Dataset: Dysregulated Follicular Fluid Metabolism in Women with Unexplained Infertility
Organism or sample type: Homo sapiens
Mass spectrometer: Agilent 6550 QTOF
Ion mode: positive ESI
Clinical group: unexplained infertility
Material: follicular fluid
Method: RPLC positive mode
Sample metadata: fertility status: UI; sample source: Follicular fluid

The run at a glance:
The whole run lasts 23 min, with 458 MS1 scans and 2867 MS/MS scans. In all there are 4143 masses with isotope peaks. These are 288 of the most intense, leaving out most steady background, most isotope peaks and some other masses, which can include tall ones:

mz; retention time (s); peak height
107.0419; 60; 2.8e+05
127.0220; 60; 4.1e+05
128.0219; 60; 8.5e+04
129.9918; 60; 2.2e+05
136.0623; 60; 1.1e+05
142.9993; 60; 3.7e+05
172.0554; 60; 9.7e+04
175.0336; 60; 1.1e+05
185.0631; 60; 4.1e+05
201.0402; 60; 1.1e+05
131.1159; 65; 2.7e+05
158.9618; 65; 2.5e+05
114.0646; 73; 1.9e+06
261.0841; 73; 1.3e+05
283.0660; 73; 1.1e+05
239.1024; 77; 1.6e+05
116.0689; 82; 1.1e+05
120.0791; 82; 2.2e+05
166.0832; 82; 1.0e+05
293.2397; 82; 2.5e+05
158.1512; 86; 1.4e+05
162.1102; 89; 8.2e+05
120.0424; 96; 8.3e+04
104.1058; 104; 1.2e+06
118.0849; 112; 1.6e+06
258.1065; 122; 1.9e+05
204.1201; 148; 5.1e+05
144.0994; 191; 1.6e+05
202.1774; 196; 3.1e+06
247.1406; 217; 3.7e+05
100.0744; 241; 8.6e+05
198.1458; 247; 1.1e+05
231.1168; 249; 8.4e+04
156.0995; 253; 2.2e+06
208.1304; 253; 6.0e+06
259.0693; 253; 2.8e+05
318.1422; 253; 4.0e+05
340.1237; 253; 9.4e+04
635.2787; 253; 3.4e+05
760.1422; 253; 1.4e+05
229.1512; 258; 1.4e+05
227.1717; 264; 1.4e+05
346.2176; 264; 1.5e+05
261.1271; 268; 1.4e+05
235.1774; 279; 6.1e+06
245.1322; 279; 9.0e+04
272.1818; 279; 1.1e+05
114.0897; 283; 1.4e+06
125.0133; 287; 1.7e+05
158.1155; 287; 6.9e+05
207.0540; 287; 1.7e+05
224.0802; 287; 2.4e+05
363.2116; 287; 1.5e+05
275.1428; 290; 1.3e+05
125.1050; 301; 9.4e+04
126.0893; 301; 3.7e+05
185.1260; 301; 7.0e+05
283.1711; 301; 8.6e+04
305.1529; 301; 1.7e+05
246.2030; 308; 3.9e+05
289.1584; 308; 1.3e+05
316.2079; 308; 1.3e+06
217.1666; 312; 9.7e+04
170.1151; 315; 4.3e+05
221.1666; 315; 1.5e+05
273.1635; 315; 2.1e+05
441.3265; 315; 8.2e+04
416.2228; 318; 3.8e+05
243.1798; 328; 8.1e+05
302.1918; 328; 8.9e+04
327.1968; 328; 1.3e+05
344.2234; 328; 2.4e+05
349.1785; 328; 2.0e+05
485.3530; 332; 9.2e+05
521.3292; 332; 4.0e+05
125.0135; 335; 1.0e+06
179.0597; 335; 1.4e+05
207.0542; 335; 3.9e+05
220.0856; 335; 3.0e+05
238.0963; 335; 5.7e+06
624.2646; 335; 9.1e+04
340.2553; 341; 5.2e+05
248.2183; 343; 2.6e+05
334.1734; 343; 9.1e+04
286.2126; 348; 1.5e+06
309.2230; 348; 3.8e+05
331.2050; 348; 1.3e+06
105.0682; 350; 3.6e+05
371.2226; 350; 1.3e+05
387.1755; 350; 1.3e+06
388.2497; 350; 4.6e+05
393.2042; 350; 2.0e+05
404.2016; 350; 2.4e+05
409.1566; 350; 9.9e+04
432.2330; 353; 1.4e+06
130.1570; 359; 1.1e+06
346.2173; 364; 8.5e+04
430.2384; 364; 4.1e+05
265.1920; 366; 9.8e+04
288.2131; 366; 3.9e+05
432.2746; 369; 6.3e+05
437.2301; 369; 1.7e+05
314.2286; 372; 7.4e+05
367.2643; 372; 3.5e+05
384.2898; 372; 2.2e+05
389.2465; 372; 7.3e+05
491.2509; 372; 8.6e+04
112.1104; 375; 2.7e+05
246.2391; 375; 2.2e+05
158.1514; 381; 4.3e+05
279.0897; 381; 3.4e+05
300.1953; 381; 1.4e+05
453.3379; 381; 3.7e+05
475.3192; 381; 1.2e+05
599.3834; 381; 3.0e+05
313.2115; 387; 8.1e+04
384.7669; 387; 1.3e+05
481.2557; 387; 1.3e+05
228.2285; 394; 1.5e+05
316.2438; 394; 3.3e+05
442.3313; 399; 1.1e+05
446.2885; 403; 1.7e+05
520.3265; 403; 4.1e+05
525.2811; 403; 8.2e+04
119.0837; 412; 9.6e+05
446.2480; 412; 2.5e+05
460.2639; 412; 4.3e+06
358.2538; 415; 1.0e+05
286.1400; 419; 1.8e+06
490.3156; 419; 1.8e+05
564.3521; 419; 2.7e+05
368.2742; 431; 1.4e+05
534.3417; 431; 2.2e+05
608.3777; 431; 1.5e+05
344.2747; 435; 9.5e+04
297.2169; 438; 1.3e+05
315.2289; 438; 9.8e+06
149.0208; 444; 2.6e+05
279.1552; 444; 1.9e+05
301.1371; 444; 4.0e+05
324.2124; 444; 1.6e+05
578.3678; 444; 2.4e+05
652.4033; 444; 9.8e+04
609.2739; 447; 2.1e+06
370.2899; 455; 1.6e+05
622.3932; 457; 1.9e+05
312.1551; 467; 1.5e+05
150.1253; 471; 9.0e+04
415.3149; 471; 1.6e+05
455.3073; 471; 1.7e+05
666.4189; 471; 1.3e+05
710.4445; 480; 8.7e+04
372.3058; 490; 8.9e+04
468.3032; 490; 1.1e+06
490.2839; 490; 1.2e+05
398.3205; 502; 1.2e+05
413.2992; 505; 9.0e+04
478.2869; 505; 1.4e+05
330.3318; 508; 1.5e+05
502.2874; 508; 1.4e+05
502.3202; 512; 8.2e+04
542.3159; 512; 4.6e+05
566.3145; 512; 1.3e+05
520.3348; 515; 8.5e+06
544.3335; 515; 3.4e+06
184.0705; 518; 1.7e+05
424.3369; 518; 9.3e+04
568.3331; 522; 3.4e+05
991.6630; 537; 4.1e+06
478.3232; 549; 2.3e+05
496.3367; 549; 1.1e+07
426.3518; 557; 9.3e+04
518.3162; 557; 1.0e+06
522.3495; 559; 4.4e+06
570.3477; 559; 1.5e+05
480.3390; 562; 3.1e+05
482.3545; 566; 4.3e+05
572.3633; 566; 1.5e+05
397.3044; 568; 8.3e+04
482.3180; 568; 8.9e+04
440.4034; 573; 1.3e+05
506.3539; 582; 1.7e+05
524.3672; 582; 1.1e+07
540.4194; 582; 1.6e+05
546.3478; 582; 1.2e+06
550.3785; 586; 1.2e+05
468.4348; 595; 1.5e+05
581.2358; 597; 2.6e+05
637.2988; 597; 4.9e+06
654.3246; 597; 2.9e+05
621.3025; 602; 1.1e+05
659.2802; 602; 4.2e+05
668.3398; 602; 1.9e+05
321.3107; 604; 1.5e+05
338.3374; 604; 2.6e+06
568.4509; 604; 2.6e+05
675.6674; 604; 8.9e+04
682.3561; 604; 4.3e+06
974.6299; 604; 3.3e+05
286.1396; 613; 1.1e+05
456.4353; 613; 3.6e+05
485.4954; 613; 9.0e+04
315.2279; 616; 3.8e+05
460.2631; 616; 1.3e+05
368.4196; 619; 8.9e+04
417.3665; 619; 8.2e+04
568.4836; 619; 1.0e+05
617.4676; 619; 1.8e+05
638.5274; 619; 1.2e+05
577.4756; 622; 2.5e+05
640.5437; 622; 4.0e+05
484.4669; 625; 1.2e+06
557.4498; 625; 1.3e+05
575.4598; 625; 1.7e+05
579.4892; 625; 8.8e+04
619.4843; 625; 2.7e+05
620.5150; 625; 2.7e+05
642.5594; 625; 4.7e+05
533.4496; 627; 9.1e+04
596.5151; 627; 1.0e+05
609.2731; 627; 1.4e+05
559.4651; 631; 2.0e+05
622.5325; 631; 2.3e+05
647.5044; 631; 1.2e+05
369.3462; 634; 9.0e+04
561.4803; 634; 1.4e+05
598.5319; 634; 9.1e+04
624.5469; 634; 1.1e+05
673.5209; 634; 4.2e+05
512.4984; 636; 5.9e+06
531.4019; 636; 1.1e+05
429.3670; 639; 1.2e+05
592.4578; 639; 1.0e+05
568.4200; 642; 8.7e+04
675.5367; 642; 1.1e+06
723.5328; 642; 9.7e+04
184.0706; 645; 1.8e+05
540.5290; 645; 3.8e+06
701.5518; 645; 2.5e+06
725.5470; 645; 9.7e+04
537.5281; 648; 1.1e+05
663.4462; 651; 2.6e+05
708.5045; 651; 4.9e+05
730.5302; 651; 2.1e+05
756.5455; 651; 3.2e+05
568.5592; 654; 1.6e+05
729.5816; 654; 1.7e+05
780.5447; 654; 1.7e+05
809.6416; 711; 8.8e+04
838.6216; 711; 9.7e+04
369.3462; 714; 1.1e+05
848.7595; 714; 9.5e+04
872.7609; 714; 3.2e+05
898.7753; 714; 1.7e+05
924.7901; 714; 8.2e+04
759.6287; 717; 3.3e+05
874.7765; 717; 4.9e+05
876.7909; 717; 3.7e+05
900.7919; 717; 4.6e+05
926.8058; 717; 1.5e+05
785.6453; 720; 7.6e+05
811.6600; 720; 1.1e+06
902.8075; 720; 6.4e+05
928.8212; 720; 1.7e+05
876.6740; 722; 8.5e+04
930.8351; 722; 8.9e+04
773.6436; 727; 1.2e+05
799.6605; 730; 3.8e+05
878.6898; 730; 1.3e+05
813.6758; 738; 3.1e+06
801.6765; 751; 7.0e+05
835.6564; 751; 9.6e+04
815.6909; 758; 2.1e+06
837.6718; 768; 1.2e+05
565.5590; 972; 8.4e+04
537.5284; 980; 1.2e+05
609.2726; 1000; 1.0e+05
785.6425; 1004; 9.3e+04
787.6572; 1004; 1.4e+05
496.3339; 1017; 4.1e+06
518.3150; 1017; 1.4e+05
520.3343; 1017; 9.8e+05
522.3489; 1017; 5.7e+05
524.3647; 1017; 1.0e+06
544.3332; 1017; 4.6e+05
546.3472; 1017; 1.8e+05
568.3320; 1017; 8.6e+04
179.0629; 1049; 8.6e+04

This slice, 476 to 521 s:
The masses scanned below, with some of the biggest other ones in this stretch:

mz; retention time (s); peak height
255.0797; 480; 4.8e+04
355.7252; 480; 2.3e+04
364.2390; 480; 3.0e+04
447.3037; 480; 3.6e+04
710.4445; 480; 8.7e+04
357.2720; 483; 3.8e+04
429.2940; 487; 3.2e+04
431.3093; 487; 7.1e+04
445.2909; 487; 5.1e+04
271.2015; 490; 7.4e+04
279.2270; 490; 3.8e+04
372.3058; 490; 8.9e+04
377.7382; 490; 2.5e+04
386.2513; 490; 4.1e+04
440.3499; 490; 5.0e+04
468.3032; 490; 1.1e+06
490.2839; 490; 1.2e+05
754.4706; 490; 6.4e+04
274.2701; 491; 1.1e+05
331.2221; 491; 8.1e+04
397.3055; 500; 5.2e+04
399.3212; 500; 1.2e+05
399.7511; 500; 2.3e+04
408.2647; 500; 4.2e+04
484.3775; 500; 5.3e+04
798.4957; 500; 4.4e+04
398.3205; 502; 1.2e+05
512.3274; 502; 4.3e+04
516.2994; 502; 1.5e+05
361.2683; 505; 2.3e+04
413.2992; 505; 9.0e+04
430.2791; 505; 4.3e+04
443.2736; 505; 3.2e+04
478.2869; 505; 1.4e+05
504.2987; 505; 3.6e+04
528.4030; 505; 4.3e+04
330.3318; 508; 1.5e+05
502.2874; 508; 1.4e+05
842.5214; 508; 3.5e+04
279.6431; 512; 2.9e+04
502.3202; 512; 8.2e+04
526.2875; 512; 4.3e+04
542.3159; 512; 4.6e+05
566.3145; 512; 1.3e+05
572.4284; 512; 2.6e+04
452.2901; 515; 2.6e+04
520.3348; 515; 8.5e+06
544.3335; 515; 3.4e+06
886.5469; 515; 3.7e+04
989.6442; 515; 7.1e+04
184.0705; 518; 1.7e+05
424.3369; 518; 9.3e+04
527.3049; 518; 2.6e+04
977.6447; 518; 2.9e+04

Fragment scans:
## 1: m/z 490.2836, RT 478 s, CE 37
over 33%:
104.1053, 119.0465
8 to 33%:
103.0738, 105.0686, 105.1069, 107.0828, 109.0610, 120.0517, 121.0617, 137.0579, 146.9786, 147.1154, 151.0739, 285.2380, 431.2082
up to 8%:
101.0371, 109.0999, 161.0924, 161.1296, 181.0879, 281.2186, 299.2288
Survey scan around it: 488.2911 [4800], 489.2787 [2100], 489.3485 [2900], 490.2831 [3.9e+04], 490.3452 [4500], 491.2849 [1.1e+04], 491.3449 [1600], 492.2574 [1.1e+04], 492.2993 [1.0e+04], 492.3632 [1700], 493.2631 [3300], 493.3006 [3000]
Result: A weak lead: LPC 14:0, C22H46NO7P, [M+Na]+. This scan alone may not settle the call. Estimated probability 0.54.
Annotated peaks:
- 151.0739: C9H11O2+
- 147.1154: C11H15+
- 137.0579: C8H9O2+
- 121.0617: C6H10NaO+
- 109.0999: C8H13+
- 109.0610: C5H10NaO+
- 105.0686: C8H9+
- 104.1053: C5H14NO+
- 103.0738: C5H11O2+
- 101.0371: C8H5+

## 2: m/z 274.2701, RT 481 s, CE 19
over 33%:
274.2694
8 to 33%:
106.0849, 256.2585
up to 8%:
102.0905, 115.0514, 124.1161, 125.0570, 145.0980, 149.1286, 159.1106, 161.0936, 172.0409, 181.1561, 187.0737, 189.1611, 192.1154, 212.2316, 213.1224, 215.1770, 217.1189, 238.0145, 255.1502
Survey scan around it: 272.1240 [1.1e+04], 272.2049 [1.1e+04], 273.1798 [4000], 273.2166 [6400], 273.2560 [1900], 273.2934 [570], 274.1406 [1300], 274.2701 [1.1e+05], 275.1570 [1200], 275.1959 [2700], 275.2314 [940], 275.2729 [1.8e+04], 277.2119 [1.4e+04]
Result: Precursor loses H2O to 256.2585.

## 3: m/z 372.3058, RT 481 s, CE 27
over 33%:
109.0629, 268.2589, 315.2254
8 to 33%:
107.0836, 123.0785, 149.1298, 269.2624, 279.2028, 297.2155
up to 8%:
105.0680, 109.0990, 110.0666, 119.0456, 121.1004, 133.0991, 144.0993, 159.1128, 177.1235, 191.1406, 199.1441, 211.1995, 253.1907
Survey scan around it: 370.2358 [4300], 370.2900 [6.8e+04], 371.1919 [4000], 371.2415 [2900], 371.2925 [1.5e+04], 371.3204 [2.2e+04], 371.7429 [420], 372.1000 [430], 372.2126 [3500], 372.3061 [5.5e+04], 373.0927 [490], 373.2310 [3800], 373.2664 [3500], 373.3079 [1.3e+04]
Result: Tentative composition C21H42NO4+. This scan alone may not settle the call.

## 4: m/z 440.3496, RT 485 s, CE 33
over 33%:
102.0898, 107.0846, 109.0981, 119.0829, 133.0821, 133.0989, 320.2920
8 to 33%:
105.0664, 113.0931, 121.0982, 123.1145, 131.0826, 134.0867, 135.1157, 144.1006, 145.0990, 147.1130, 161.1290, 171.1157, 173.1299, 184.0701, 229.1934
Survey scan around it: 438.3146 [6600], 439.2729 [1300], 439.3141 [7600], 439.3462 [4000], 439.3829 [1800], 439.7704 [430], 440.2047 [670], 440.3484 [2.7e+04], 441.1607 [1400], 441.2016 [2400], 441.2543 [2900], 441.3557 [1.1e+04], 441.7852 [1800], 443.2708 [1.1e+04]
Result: The ion is C29H46NO2+. This ion alone may not settle the call. Much of the strong signal is not assigned to this ion.

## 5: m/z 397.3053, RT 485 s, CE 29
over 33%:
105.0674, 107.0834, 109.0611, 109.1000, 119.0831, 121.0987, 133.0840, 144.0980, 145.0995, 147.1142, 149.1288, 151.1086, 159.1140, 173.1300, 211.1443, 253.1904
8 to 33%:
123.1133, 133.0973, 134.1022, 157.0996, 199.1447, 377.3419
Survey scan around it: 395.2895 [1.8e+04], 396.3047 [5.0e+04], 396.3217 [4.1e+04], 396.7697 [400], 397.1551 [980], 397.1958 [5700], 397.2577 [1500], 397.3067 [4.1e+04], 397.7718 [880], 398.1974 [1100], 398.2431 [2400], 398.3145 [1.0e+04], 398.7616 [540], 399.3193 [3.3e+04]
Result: The ion is C27H41O2+. This scan alone may not settle the call. Much of the strong signal is not assigned to this ion.

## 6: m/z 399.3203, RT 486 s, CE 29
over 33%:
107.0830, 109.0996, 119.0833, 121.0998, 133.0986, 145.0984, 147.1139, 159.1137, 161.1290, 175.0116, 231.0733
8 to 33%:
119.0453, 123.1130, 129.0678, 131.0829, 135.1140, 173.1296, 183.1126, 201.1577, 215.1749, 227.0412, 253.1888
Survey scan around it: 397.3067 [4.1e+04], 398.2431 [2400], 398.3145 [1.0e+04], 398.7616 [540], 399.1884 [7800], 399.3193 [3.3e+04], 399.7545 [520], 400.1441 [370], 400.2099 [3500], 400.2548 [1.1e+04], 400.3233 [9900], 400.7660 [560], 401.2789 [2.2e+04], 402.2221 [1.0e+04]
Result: The ion is C27H43O2+. This scan alone may not settle the call. Much of the strong signal is not assigned to this ion.

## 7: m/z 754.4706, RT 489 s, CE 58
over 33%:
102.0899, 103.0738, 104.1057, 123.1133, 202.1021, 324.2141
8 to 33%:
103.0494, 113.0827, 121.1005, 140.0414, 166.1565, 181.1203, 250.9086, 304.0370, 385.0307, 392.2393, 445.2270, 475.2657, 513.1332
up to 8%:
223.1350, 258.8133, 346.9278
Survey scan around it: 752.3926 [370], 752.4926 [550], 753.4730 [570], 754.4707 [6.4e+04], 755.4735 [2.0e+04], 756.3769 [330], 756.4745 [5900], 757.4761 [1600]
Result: Fragments with one fitting formula: 121.1005 C9H13+, 104.1057 C5H14NO+, 103.0494 C3H7N2O2+. Commonly read as 104.1057 (choline), though other structures fit.

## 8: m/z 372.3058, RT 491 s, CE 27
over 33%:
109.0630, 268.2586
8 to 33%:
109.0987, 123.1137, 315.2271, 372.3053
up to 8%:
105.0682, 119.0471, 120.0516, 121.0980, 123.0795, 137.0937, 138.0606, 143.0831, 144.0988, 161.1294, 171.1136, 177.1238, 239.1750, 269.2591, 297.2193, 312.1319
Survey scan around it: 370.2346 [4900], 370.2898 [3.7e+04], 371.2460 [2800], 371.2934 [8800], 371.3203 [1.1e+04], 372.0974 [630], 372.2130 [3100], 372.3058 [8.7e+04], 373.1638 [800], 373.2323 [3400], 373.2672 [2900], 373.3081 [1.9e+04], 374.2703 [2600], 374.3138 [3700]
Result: Tentative composition C21H42NO4+. This scan alone may not settle the call. Estimated probability 0.85.
Annotated peaks:
- 372.3053: C21H42NO4+ (precursor)
- 123.0795: C8H11O+
- 109.0630: C7H9O+
- 105.0682: C8H9+

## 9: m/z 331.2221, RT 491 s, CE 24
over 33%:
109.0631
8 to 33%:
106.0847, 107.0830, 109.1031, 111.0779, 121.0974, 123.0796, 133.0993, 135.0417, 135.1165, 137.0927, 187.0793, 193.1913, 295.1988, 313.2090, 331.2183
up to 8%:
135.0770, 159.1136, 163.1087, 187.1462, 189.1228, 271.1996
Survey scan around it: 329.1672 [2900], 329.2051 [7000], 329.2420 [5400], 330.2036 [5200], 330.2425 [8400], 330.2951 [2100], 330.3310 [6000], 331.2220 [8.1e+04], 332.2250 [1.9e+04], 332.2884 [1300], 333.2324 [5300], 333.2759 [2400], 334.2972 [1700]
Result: Tentative composition C19H32NaO3+. Estimated probability 0.53.
Annotated peaks:
- 331.2183: C19H32NaO3+ (precursor)
- 271.1996: C17H28NaO+ loss of C2H4O2
- 189.1228: C11H18NaO+
- 187.1462: C14H19+
- 163.1087: C9H16NaO+
- 137.0927: C7H14NaO+
- 135.1165: C10H15+
- 135.0770: C7H12NaO+
- 133.0993: C10H13+
- 123.0796: C8H11O+
- 111.0779: C5H12NaO+
- 109.0631: C7H9O+

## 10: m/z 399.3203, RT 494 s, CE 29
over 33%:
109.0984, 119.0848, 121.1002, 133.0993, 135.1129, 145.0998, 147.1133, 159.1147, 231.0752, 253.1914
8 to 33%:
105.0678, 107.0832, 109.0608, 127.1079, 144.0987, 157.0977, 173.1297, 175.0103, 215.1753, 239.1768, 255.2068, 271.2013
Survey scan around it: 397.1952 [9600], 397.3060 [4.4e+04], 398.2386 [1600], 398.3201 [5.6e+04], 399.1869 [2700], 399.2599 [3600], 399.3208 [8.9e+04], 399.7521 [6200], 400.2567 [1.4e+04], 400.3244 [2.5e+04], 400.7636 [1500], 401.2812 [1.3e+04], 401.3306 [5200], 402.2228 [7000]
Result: Fragments with one fitting formula: 159.1147 C12H15+, 145.0998 C11H13+, 133.0993 C10H13+, 121.1002 C9H13+, 119.0848 C9H11+.

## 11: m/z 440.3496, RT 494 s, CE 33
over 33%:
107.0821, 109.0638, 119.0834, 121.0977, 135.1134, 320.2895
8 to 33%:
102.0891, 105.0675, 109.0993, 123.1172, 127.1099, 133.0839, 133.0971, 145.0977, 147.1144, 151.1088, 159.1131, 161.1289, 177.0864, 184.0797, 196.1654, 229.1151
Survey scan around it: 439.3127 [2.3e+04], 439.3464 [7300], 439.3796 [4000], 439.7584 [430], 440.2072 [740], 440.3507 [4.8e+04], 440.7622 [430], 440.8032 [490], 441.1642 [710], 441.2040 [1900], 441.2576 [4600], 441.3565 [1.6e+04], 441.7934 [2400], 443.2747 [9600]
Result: Tentative composition C29H46NO2+. This ion alone may not settle the call. Much of the strong signal is not assigned to this ion.

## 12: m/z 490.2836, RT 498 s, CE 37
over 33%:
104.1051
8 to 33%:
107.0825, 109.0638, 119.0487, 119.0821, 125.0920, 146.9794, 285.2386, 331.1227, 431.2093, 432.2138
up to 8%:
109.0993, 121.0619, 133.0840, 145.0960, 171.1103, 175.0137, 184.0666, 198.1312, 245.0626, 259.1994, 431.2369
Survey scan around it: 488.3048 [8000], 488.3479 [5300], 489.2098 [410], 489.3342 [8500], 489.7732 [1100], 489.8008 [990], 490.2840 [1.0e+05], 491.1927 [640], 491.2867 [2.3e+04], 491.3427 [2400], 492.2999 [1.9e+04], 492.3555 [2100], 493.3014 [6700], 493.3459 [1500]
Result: Tentative composition C22H46NNaO7P+. This scan alone may not settle the call. Much of the strong signal is not assigned to this ion.

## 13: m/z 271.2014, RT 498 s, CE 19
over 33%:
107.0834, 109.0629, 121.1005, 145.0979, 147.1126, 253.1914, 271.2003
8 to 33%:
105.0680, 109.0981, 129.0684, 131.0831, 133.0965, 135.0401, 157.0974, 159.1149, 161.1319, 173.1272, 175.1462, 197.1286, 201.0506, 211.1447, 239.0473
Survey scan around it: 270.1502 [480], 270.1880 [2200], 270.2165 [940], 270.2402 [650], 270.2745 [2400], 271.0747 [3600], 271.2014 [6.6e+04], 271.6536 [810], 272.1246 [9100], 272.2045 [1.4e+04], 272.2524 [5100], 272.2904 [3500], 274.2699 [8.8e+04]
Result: Precursor loses H2O to 253.1914. Fragments with one fitting formula: 161.1319 C12H17+, 121.1005 C9H13+.

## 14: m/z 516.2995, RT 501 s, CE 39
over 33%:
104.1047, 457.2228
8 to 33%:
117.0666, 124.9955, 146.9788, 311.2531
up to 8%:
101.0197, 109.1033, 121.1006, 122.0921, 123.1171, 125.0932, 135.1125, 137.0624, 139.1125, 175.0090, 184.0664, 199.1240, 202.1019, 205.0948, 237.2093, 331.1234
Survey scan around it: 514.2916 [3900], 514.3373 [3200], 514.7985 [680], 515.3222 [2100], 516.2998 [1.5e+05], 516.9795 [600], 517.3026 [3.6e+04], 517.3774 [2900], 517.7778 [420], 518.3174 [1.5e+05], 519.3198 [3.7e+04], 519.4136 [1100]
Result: Tentative composition C24H48NNaO7P+. This scan alone may not settle the call. Much of the strong signal is not assigned to this ion.

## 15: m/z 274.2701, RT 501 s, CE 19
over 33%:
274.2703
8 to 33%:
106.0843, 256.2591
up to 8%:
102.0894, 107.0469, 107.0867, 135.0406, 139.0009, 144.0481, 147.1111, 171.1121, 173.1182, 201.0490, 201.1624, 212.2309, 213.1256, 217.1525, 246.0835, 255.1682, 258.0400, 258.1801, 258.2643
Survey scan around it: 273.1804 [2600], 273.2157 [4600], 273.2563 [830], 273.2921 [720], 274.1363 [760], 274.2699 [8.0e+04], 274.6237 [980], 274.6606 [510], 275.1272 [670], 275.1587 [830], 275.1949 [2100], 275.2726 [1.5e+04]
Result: Precursor loses H2O to 256.2591.

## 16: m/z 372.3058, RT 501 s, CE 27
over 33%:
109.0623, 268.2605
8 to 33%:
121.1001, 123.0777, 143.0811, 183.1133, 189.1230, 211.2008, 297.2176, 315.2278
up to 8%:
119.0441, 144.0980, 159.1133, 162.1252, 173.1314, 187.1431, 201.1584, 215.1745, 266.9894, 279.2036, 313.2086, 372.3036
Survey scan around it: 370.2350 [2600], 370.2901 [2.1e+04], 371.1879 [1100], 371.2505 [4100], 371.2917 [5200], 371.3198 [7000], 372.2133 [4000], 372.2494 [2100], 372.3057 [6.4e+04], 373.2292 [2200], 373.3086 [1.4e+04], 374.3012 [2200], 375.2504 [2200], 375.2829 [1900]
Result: Tentative composition C21H42NO4+. This scan alone may not settle the call. Much of the strong signal is not assigned to this ion.

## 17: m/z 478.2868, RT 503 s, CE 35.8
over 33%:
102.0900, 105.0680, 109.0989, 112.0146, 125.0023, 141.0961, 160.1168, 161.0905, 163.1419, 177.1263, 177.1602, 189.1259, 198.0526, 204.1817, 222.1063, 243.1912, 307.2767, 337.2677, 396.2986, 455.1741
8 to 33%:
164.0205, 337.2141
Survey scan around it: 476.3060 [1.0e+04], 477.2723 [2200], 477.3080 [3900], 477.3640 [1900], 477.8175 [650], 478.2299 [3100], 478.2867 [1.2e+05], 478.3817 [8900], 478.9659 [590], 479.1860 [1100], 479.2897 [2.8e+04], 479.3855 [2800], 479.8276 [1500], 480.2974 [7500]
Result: Precursor loses C2H8NO4P to 337.2677. Fragments with one fitting formula: 163.1419 C7H19N2O2+, 161.0905 C6H13N2O3+.

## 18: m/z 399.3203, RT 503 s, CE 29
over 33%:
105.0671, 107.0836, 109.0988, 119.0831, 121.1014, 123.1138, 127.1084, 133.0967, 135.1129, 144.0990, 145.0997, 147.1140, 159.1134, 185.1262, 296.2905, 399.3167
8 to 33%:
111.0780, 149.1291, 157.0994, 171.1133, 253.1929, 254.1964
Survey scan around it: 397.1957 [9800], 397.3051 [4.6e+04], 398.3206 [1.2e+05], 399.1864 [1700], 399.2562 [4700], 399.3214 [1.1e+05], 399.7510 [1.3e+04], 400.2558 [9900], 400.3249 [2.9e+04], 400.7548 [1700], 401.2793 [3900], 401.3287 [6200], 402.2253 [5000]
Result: Tentative composition C27H43O2+. This scan alone may not settle the call. Much of the strong signal is not assigned to this ion.

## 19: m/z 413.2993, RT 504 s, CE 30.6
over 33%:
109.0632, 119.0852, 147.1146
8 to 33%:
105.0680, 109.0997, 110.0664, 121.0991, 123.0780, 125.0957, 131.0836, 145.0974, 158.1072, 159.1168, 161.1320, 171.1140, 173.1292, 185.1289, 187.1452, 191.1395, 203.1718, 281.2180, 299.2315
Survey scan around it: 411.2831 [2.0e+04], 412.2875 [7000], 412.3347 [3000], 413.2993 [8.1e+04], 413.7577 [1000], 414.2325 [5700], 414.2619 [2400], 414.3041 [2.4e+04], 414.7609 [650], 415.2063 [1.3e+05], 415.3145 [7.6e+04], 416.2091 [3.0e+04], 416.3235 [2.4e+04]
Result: The ion is C27H41O3+. This scan alone may not settle the call. Much of the strong signal is not assigned to this ion.

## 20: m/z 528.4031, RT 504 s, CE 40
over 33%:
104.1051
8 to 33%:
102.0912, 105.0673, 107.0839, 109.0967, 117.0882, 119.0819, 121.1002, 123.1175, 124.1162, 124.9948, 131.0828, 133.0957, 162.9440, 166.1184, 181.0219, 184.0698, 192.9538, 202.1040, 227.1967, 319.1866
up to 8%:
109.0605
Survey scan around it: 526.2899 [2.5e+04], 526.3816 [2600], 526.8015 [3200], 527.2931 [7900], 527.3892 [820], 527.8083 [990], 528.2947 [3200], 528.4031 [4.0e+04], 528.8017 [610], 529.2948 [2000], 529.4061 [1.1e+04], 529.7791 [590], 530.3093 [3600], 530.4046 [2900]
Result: Fragments with one fitting formula: 133.0957 C5H13N2O2+, 121.1002 C9H13+, 107.0839 C8H11+, 102.0912 C5H12NO+.

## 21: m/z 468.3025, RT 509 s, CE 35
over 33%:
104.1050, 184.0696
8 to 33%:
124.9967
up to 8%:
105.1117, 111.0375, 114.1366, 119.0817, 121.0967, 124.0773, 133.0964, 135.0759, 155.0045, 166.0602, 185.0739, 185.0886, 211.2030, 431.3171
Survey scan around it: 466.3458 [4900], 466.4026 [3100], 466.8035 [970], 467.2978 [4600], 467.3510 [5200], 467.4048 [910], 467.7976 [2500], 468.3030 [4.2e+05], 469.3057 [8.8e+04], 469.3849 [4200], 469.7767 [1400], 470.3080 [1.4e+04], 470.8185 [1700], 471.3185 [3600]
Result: This mass peaks at the same time as that of scan 1, and together they fit one molecule, C22H46NO7P, as [M+Na]+ there and [M+H]+ here. The ion is then C22H47NO7P+.

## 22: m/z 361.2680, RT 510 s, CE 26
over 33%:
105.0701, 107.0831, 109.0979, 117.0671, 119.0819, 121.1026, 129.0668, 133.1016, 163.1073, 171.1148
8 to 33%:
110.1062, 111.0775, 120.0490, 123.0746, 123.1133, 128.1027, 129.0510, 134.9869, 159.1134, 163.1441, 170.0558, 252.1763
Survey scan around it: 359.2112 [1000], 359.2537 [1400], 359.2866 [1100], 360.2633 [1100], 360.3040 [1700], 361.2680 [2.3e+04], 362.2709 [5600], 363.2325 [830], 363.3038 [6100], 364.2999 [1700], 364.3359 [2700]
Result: Not annotated.

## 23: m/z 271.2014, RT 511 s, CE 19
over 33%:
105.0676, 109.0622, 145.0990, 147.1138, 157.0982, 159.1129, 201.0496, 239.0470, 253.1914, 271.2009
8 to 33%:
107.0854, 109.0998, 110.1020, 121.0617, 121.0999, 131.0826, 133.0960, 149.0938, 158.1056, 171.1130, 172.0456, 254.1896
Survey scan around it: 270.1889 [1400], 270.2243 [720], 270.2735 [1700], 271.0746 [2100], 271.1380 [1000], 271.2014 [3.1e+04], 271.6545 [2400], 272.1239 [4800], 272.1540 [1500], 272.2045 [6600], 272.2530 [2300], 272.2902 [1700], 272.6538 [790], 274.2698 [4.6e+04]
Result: Precursor loses H2O to 253.1914. Fragments with one fitting formula: 133.0960 C5H13N2O2+, 121.0999 C9H13+, 109.0998 C8H13+, 107.0854 C8H11+.

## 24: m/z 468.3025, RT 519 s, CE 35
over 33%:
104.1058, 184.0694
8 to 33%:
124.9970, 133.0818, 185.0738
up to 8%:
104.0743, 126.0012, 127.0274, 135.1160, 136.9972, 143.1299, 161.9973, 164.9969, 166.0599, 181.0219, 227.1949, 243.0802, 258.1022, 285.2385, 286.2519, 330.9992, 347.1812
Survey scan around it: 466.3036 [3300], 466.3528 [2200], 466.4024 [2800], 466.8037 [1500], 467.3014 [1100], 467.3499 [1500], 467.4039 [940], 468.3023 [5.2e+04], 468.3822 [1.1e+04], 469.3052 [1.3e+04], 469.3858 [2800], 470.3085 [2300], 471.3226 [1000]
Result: This mass peaks at the same time as that of scan 1, and together they fit one molecule, C22H46NO7P, as [M+Na]+ there and [M+H]+ here. So this ion is probably C22H47NO7P+.

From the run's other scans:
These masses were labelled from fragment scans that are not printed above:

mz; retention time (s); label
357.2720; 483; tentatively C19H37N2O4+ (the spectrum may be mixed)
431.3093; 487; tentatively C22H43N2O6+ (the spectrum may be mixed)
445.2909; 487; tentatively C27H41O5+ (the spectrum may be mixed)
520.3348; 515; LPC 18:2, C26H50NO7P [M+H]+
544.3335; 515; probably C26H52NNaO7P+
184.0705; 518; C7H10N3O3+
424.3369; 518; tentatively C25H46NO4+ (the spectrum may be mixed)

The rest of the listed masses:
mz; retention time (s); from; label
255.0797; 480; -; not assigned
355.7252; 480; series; likely an ethoxylated polymer, in a series 44.026 Da apart in neutral mass
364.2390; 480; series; likely an ethoxylated polymer, in a series 44.026 Da apart in neutral mass
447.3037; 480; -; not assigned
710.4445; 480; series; likely an ethoxylated polymer, in a series 44.026 Da apart in neutral mass
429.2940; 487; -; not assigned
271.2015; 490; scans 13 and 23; not assigned
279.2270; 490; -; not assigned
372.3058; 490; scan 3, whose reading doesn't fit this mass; not assigned
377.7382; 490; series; likely an ethoxylated polymer, in a series 44.026 Da apart in neutral mass
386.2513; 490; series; likely an ethoxylated polymer, in a series 44.026 Da apart in neutral mass
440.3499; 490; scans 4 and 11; probably C29H46NO2+ (the spectrum may be mixed), in a PEG-type series, so probably a contaminant
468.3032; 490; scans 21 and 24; probably C22H47NO7P+
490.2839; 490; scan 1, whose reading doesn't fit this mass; not assigned
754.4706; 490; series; likely an ethoxylated polymer, in a series 44.026 Da apart in neutral mass
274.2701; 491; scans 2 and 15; not assigned
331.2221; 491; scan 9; tentatively C19H32NaO3+
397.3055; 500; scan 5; probably C27H41O2+ (the spectrum may be mixed)
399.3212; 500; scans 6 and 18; probably C27H43O2+ (the spectrum may be mixed)
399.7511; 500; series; likely an ethoxylated polymer, in a series 44.026 Da apart in neutral mass
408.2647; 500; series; likely an ethoxylated polymer, in a series 44.026 Da apart in neutral mass
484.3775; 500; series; likely an ethoxylated polymer, in a series 44.026 Da apart in neutral mass
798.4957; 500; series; likely an ethoxylated polymer, in a series 44.026 Da apart in neutral mass
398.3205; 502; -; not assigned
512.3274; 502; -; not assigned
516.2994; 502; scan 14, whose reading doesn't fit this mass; not assigned
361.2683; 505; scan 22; not assigned
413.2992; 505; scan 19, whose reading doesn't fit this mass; not assigned
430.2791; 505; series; likely an ethoxylated polymer, in a series 44.026 Da apart in neutral mass
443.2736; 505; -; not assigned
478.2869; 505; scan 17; not assigned
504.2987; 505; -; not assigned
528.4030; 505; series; likely an ethoxylated polymer, in a series 44.026 Da apart in neutral mass
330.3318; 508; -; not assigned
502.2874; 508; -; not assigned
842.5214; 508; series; likely an ethoxylated polymer, in a series 44.026 Da apart in neutral mass
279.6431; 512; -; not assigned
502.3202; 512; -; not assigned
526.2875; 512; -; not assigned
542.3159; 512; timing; probably [M+Na]+ of the molecule that gives 520.3348 (LPC 18:2)
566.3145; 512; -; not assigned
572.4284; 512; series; likely an ethoxylated polymer, in a series 44.026 Da apart in neutral mass
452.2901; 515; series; likely an ethoxylated polymer, in a series 44.026 Da apart in neutral mass
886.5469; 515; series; likely an ethoxylated polymer, in a series 44.026 Da apart in neutral mass
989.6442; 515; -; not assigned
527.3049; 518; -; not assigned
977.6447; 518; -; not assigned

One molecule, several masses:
- At 515 s, 2 masses probably come from one molecule, LPC 18:2 (C26H50NO7P): 520.3348 [M+H]+ and 542.3159 [M+Na]+.